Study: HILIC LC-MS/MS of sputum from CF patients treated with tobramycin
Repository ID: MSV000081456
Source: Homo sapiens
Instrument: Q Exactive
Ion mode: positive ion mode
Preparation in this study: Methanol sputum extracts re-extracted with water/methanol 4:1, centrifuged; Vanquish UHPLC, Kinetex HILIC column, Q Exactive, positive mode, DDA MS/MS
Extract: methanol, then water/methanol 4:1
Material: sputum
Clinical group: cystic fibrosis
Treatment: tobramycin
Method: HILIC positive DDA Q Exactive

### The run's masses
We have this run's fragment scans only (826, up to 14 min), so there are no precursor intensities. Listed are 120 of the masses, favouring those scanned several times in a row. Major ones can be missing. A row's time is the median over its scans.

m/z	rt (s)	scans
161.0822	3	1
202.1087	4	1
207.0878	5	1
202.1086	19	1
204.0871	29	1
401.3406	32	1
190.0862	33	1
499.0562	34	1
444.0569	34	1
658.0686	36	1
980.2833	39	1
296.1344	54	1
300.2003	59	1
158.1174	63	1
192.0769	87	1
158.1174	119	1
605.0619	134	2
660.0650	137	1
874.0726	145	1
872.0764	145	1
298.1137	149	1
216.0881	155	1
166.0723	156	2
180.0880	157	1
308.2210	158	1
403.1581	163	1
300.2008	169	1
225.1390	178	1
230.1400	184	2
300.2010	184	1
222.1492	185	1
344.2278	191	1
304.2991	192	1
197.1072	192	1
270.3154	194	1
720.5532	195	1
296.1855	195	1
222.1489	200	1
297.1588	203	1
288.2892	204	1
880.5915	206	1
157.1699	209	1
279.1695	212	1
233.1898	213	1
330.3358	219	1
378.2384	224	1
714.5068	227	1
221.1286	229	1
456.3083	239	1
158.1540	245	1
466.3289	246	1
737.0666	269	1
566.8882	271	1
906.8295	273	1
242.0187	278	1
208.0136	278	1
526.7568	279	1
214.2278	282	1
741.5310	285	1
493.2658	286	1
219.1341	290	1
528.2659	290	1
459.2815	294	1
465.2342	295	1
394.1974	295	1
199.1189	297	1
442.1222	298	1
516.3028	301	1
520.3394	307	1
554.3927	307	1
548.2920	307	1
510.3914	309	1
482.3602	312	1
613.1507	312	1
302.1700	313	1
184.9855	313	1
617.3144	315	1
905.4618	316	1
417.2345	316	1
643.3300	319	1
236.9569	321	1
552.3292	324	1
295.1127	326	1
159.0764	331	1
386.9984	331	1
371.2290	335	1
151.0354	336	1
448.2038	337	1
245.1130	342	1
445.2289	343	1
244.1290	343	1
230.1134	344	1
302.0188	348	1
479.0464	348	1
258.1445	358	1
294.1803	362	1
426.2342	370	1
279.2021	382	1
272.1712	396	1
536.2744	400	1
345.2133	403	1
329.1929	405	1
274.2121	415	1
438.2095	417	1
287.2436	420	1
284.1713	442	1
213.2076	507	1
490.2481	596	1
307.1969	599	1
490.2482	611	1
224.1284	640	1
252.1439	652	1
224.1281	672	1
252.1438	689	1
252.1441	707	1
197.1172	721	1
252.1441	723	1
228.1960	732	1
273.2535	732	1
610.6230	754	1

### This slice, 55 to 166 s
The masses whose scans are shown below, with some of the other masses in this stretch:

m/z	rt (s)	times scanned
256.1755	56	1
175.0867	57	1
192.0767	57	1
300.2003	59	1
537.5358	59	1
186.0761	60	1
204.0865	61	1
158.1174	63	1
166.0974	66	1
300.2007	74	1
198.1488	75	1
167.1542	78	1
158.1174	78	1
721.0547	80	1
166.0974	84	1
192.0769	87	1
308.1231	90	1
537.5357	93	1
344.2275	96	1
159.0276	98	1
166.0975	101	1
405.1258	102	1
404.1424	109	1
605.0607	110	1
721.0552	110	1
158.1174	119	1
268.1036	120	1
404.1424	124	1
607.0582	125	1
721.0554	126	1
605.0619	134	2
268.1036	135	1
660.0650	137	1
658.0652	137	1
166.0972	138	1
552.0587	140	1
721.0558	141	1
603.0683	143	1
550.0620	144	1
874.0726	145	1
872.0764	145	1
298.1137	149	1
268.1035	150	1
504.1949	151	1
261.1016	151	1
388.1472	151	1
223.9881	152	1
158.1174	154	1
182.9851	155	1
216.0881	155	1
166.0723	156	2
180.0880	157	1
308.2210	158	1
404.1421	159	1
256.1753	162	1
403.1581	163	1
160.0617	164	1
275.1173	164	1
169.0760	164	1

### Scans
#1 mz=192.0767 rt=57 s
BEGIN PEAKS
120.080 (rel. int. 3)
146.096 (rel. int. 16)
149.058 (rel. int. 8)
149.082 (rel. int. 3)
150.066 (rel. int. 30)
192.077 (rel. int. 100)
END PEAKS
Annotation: Likely formula C9H9N3O2 ([M+H]+, ion C9H10N3O2+). Confidence 0.78.
Peak formulas, by exact mass:
120.080 C8H10N+ loss of CN2O2
149.058 C7H7N3O+•
150.066 C7H8N3O+ loss of C2H2O
192.077 C9H10N3O2+ (precursor)

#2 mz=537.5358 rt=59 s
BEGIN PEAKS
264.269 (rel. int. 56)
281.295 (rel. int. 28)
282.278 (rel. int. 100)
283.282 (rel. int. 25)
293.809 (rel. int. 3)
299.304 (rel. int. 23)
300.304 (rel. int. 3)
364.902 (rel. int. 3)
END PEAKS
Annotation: Tentative composition C34H69N2O2+.

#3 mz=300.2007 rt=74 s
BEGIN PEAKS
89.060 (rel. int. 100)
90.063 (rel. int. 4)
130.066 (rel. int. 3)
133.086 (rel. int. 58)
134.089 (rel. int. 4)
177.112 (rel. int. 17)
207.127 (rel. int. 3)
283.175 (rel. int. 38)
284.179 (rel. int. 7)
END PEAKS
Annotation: Likely Hexaethylene glycol, OCCOCCOCCOCCOCCOCCO (C12H26O7, [M+NH4]+). Confidence 0.72. Likely class: Organooxygen compounds.
Peak formulas, by exact mass:
89.060 C4H9O2+ from *CCOCCO
133.086 C6H13O3+ from *CCOCCOCCO
283.175 C12H27O7+ loss of NH3
Ranked candidates for C12H26O7 [M+NH4]+:
Hexaethylene glycol, OCCOCCOCCOCCOCCOCCO 0.72
other 0.28

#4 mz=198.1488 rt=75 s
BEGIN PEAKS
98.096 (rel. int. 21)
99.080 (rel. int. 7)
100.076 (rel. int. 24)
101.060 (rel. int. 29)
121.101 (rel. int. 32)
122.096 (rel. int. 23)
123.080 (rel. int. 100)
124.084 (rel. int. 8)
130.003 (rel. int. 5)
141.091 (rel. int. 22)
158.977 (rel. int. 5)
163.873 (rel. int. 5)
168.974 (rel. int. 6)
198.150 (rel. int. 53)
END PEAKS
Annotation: Likely formula C11H19NO2 ([M+H]+, ion C11H20NO2+). Confidence 0.87.
Peak formulas, by exact mass:
98.096 C6H12N+
99.080 C6H11O+ loss of C5H9NO
100.076 C5H10NO+ loss of C6H10O
101.060 C5H9O2+ loss of C6H11N
121.101 C9H13+ loss of C2H7NO2
122.096 C8H12N+ loss of C3H8O2
123.080 C8H11O+ loss of C3H9NO
141.091 C8H13O2+ loss of C3H7N
198.150 C11H20NO2+ (precursor)

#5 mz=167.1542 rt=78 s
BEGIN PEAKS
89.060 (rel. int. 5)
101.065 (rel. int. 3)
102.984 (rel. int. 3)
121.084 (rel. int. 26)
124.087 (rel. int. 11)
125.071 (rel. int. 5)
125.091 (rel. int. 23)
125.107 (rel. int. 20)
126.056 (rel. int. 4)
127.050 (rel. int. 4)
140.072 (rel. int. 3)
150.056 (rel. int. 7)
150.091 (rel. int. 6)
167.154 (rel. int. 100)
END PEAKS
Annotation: Tentative composition C10H19N2+. Possibly formed in the source.

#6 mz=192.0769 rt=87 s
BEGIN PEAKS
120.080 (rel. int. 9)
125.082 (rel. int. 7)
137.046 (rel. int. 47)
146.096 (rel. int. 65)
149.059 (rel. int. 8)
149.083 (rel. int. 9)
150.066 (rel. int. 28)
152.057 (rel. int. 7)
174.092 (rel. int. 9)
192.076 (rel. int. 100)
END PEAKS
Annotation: Likely formula C9H9N3O2 ([M+H]+, ion C9H10N3O2+).

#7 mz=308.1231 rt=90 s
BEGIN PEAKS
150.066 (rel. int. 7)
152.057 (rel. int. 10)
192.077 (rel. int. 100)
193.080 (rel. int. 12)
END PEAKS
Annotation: Tentative formulas, best first: C14H18N3O5+, score 0.09.

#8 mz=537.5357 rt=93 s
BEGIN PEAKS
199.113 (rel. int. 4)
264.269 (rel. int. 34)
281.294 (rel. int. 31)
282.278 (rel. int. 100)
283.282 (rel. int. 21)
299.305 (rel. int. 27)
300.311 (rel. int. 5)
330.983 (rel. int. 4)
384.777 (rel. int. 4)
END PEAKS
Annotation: Tentative composition C34H69N2O2+. Confidence 0.63.
Peak formulas, by exact mass:
264.269 C18H34N+
282.278 C18H36NO+
299.305 C18H39N2O+
Ranked candidates for C34H68N2O2 [M+H]+:
N-[2-(hexadecanoylamino)ethyl]hexadecanamide, CCCCCCCCCCCCCCCC(=O)NCCNC(=O)CCCCCCCCCCCCCCC 0.23
N-(2-aminoethyl)-N-hexadecanoylhexadecanamide, CCCCCCCCCCCCCCCC(=O)N(CCN)C(=O)CCCCCCCCCCCCCCC 0.04
other 0.73

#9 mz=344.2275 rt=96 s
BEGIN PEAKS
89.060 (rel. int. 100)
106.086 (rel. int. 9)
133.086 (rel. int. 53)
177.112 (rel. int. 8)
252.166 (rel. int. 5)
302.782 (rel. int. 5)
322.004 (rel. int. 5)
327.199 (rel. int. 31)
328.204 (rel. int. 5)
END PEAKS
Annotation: [M+NH4]+ of C14H30O8; best candidate, uncertain: heptaethylene glycol, OCCOCCOCCOCCOCCOCCOCCO. Confidence 0.66. Likely class: Organooxygen compounds.
Peak formulas, by exact mass:
89.060 C4H9O2+
133.086 C6H13O3+
177.112 C8H17O4+
Ranked candidates for C14H30O8 [M+NH4]+:
heptaethylene glycol, OCCOCCOCCOCCOCCOCCOCCO 0.66
other 0.34

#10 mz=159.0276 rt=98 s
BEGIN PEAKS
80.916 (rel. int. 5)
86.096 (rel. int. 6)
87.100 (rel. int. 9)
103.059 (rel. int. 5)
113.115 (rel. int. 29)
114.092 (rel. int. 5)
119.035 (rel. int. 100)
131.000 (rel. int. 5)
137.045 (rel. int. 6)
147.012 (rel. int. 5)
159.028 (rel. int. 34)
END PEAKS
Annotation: Tentative composition C5H4N4NaO+. This ion alone may not settle the call. Confidence 0.81.
Peak formulas, by exact mass:
119.035 C5H3N4+ loss of HNaO
159.028 C5H4N4NaO+ (precursor)

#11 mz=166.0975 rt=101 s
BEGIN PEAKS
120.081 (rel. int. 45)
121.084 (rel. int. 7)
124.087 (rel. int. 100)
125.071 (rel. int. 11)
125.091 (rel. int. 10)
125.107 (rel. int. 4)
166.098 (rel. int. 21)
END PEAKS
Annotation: Likely formula C8H11N3O ([M+H]+, ion C8H12N3O+). Confidence 0.84.
Peak formulas, by exact mass:
124.087 C6H10N3+ loss of C2H2O
125.071 C6H9N2O+ loss of C2H3N
166.098 C8H12N3O+ (precursor)

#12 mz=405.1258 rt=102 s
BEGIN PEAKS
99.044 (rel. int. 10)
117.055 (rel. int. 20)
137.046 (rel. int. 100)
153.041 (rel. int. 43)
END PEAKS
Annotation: Small ions: 137.046 C5H5N4O+, 117.055 C5H9O3+, 99.044 C5H7O2+. Tentative formulas, best first: C15H17N8O6+, score 0.24.

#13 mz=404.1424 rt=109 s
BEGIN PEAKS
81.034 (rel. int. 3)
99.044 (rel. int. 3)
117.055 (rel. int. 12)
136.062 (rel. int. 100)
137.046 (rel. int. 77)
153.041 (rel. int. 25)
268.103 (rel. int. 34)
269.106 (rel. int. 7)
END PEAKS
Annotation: Small ions: 137.046 C5H5N4O+, 136.062 C5H6N5+, 117.055 C5H9O3+. Possible markers: 136.062 (protonated adenine). Tentative formulas, best first: C15H18N9O5+, score 0.29.

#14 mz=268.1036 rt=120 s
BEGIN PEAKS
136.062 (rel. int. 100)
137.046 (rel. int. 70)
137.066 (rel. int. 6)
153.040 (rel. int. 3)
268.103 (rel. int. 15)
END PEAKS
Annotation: Likely Adenosine, Nc1ncnc2c1ncn2C1OC(CO)C(O)C1O (C10H13N5O4, [M+H]+). Confidence 0.81. Likely class: Purine nucleosides.
Peak formulas, by exact mass:
136.062 C5H6N5+ protonated adenine
137.046 C5H5N4O+
268.103 C10H14N5O4+ (precursor)
Ranked candidates for C10H13N5O4 [M+H]+:
Adenosine, Nc1ncnc2c1ncn2C1OC(CO)C(O)C1O 0.81
other 0.19

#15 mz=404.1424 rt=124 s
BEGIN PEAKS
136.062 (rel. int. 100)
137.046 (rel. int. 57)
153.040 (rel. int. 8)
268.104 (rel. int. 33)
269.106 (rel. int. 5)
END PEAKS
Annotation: Small ions: 137.046 C5H5N4O+, 136.062 C5H6N5+. Possible markers: 136.062 (protonated adenine). Tentative formulas, best first: C15H18N9O5+, score 0.25; C15H26N5O4S2+, score 0.14.

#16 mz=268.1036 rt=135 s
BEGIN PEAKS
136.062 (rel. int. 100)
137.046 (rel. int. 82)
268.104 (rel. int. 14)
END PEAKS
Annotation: [M+H]+ of C10H13N5O4; a weak lead is Adenosine, Nc1ncnc2c1ncn2C1OC(CO)C(O)C1O or something close to it. Confidence 0.61.
Peak formulas, by exact mass:
136.062 C5H6N5+
137.046 C5H5N4O+
268.104 C10H14N5O4+ (precursor)
Ranked candidates for C10H13N5O4 [M+H]+:
Adenosine, Nc1ncnc2c1ncn2C1OC(CO)C(O)C1O 0.47
2-(hydroxymethyl)-5-(2-imino-1H-purin-9-yl)oxolane-3,4-diol, N=c1nc2c(c[nH]1)ncn2C1OC(CO)C(O)C1O 0.06
2-(6-aminopurin-9-yl)-5-methoxyoxolane-3,4-diol, COC1OC(n2cnc3c(N)ncnc32)C(O)C1O 0.04
other 0.43

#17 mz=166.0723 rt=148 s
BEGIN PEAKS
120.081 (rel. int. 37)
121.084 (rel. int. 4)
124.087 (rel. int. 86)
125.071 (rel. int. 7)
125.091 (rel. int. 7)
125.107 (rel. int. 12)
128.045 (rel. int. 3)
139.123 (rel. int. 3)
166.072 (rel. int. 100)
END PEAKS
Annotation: Tentative composition C6H8N5O+. Much of the strong signal is not assigned to this ion.

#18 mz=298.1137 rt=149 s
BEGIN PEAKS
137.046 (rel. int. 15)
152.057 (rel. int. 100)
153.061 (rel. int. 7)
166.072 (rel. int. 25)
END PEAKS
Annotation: Tentative composition C11H16N5O5+. Confidence 0.60.
Peak formulas, by exact mass:
137.046 C5H5N4O+
152.057 C5H6N5O+
166.072 C6H8N5O+

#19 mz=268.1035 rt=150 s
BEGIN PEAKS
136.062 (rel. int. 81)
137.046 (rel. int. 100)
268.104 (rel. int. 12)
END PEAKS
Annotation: Likely Adenosine, Nc1ncnc2c1ncn2C1OC(CO)C(O)C1O (C10H13N5O4, [M+H]+). Confidence 0.80. Likely class: Purine nucleosides.
Peak formulas, by exact mass:
136.062 C5H6N5+ protonated adenine
137.046 C5H5N4O+
268.104 C10H14N5O4+ (precursor)
Ranked candidates for C10H13N5O4 [M+H]+:
Adenosine, Nc1ncnc2c1ncn2C1OC(CO)C(O)C1O 0.80
other 0.20

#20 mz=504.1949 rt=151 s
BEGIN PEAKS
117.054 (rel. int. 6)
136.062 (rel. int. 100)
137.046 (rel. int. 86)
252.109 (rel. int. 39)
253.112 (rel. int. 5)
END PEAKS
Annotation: Small ions: 137.046 C5H5N4O+, 136.062 C5H6N5+, 117.054 C5H9O3+. Possible markers: 136.062 (protonated adenine).

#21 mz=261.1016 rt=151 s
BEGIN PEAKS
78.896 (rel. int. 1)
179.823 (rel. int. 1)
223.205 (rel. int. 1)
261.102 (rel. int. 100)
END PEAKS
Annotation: Tentative composition C17H13N2O+. This scan alone may not settle the call.

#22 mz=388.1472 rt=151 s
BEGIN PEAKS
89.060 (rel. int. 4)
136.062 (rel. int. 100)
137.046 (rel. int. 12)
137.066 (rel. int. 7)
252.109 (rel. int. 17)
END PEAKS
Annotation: Small ions: 137.046 C5H5N4O+, 136.062 C5H6N5+. Possible markers: 136.062 (protonated adenine).

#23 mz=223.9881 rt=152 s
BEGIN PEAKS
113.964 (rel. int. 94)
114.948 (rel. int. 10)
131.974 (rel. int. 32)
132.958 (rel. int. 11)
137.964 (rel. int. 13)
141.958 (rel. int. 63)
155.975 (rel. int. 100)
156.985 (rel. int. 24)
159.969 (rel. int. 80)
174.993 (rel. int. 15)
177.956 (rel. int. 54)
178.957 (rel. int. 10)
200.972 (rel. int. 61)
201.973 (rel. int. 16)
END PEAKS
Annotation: Likely inorganic or metal-containing ion. Confidence 0.80.

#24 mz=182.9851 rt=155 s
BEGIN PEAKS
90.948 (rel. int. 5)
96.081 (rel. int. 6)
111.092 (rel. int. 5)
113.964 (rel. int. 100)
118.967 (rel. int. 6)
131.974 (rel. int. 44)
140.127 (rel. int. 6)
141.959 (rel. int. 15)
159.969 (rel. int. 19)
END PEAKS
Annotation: Likely inorganic or metal-containing ion. Confidence 0.80.

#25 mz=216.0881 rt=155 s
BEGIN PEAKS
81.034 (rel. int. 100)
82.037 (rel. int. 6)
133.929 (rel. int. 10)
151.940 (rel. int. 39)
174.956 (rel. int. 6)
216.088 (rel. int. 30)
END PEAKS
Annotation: [M+H]+ of C10H9N5O; probably kinetin, c1coc(CNc2[nH]cnc3ncnc2-3)c1 or a near isomer. Confidence 0.80. Likely class: Imidazopyrimidines.
Peak formulas, by exact mass:
81.034 C5H5O+
216.088 C10H10N5O+ (precursor)
Ranked candidates for C10H9N5O [M+H]+:
kinetin, c1coc(CNc2[nH]cnc3ncnc2-3)c1 0.38
N-(furan-2-ylmethyl)-1H-pyrazolo[5,4-d]pyrimidin-4-amine, c1coc(CN=c2ncnc3[nH][nH]cc2-3)c1 0.04
3-(furan-2-ylmethyl)-7H-purin-6-imine, N=c1ncn(Cc2ccco2)c2nc[nH]c12 0.04
other 0.54

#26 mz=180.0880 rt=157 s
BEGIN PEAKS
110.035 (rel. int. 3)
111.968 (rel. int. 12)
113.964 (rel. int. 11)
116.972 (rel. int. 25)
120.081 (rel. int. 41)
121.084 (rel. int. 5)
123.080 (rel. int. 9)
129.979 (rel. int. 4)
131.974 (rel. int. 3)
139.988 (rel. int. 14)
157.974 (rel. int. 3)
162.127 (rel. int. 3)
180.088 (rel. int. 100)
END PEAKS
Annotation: Small ions: 123.080 C8H11O+, 120.081 C8H10N+, 110.035 C4H4N3O+. Possible markers: 120.081 (phenylalanine immonium).

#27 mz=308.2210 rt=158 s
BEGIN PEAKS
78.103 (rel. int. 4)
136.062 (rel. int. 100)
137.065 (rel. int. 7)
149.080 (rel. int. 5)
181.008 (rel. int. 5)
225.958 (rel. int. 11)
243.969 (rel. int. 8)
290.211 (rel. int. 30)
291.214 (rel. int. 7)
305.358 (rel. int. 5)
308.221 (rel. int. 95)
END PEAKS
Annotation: Tentative composition C18H30NO3+. This scan alone may not settle the call.

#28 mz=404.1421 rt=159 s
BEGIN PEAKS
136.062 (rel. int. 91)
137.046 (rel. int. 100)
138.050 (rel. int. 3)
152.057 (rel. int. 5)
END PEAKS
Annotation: Small ions: 137.046 C5H5N4O+, 136.062 C5H6N5+. Possible markers: 136.062 (protonated adenine). Tentative formulas, best first: C15H18N9O5+, score 0.23; C15H26N5O4S2+, score 0.21.

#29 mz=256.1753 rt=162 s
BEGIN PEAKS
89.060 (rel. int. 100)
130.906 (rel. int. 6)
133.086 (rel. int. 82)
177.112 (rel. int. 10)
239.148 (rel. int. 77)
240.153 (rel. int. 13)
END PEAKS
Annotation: [M+NH4]+ of C10H22O6; probably pentaethylene glycol, OCCOCCOCCOCCOCCO or a near isomer. Confidence 0.74. Likely class: Organooxygen compounds.
Peak formulas, by exact mass:
89.060 C4H9O2+
133.086 C6H13O3+
177.112 C8H17O4+
239.148 C10H23O6+ loss of NH3
Ranked candidates for C10H22O6 [M+NH4]+:
pentaethylene glycol, OCCOCCOCCOCCOCCO 0.45
other 0.55

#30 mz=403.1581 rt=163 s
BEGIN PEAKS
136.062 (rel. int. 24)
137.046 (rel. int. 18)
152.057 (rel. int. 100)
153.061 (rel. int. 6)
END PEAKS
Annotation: Small ions: 137.046 C5H5N4O+, 136.062 C5H6N5+. Possible markers: 136.062 (protonated adenine).

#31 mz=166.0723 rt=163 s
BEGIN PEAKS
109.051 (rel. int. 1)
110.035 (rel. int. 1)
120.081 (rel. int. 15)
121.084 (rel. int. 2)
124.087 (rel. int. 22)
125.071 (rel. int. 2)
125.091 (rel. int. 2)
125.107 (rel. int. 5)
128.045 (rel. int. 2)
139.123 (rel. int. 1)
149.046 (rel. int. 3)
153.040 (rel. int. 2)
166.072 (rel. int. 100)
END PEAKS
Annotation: Tentative composition C6H8N5O+.

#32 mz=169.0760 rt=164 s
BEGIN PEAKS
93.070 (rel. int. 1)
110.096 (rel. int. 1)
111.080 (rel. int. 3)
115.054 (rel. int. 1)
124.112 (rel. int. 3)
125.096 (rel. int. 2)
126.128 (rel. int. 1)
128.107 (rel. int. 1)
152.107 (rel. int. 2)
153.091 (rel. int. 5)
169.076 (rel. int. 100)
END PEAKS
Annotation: Small ions: 115.054 C9H7+, 93.070 C7H9+.

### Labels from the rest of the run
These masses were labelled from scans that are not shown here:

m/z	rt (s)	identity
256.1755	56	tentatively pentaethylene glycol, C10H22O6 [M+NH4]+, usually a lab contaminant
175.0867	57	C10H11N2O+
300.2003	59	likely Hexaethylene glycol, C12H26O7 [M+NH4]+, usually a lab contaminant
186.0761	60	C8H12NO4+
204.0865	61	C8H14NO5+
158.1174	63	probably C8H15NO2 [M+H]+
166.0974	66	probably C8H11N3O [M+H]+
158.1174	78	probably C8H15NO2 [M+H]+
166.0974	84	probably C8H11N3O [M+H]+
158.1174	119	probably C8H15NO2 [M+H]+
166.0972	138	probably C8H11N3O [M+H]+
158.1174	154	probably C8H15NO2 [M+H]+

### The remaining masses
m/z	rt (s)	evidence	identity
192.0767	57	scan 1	probably C9H9N3O2 [M+H]+
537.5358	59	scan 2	tentatively C34H69N2O2+
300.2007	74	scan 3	likely Hexaethylene glycol, C12H26O7 [M+NH4]+, usually a lab contaminant
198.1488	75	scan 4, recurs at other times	probably C11H19NO2 [M+H]+ (perhaps background, or a peak's tail)
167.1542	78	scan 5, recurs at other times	tentatively C10H19N2+ (perhaps background, or a peak's tail)
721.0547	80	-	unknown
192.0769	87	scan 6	probably C9H9N3O2 [M+H]+
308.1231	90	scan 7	unknown
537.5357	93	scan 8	tentatively C34H69N2O2+
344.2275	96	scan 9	tentatively heptaethylene glycol, C14H30O8 [M+NH4]+, usually a lab contaminant
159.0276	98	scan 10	tentatively C5H4N4NaO+
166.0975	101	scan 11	probably C8H11N3O [M+H]+
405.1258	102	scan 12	unknown
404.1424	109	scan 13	unknown
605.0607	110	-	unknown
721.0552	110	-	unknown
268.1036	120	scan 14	likely Adenosine, C10H13N5O4 [M+H]+
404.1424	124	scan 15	unknown
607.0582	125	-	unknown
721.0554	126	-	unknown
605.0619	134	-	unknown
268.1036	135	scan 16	tentatively Adenosine or an isomer, C10H13N5O4 [M+H]+
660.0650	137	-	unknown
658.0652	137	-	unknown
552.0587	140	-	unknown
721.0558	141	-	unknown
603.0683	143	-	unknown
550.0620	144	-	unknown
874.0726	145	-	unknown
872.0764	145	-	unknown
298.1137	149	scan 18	tentatively C11H16N5O5+
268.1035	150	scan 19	likely Adenosine, C10H13N5O4 [M+H]+
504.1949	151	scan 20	unknown
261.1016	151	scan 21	tentatively C17H13N2O+
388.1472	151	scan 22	unknown
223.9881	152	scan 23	probably an inorganic or metal-containing ion
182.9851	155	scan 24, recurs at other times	probably an inorganic or metal-containing ion (perhaps background, or a peak's tail)
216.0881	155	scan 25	likely kinetin or an isomer, C10H9N5O [M+H]+
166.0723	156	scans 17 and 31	tentatively C6H8N5O+ (the spectrum may be mixed)
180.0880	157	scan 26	unknown
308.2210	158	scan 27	tentatively C18H30NO3+
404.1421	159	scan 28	unknown
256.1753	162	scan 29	likely pentaethylene glycol or an isomer, C10H22O6 [M+NH4]+, usually a lab contaminant
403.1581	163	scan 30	unknown
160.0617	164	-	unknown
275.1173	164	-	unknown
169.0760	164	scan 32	unknown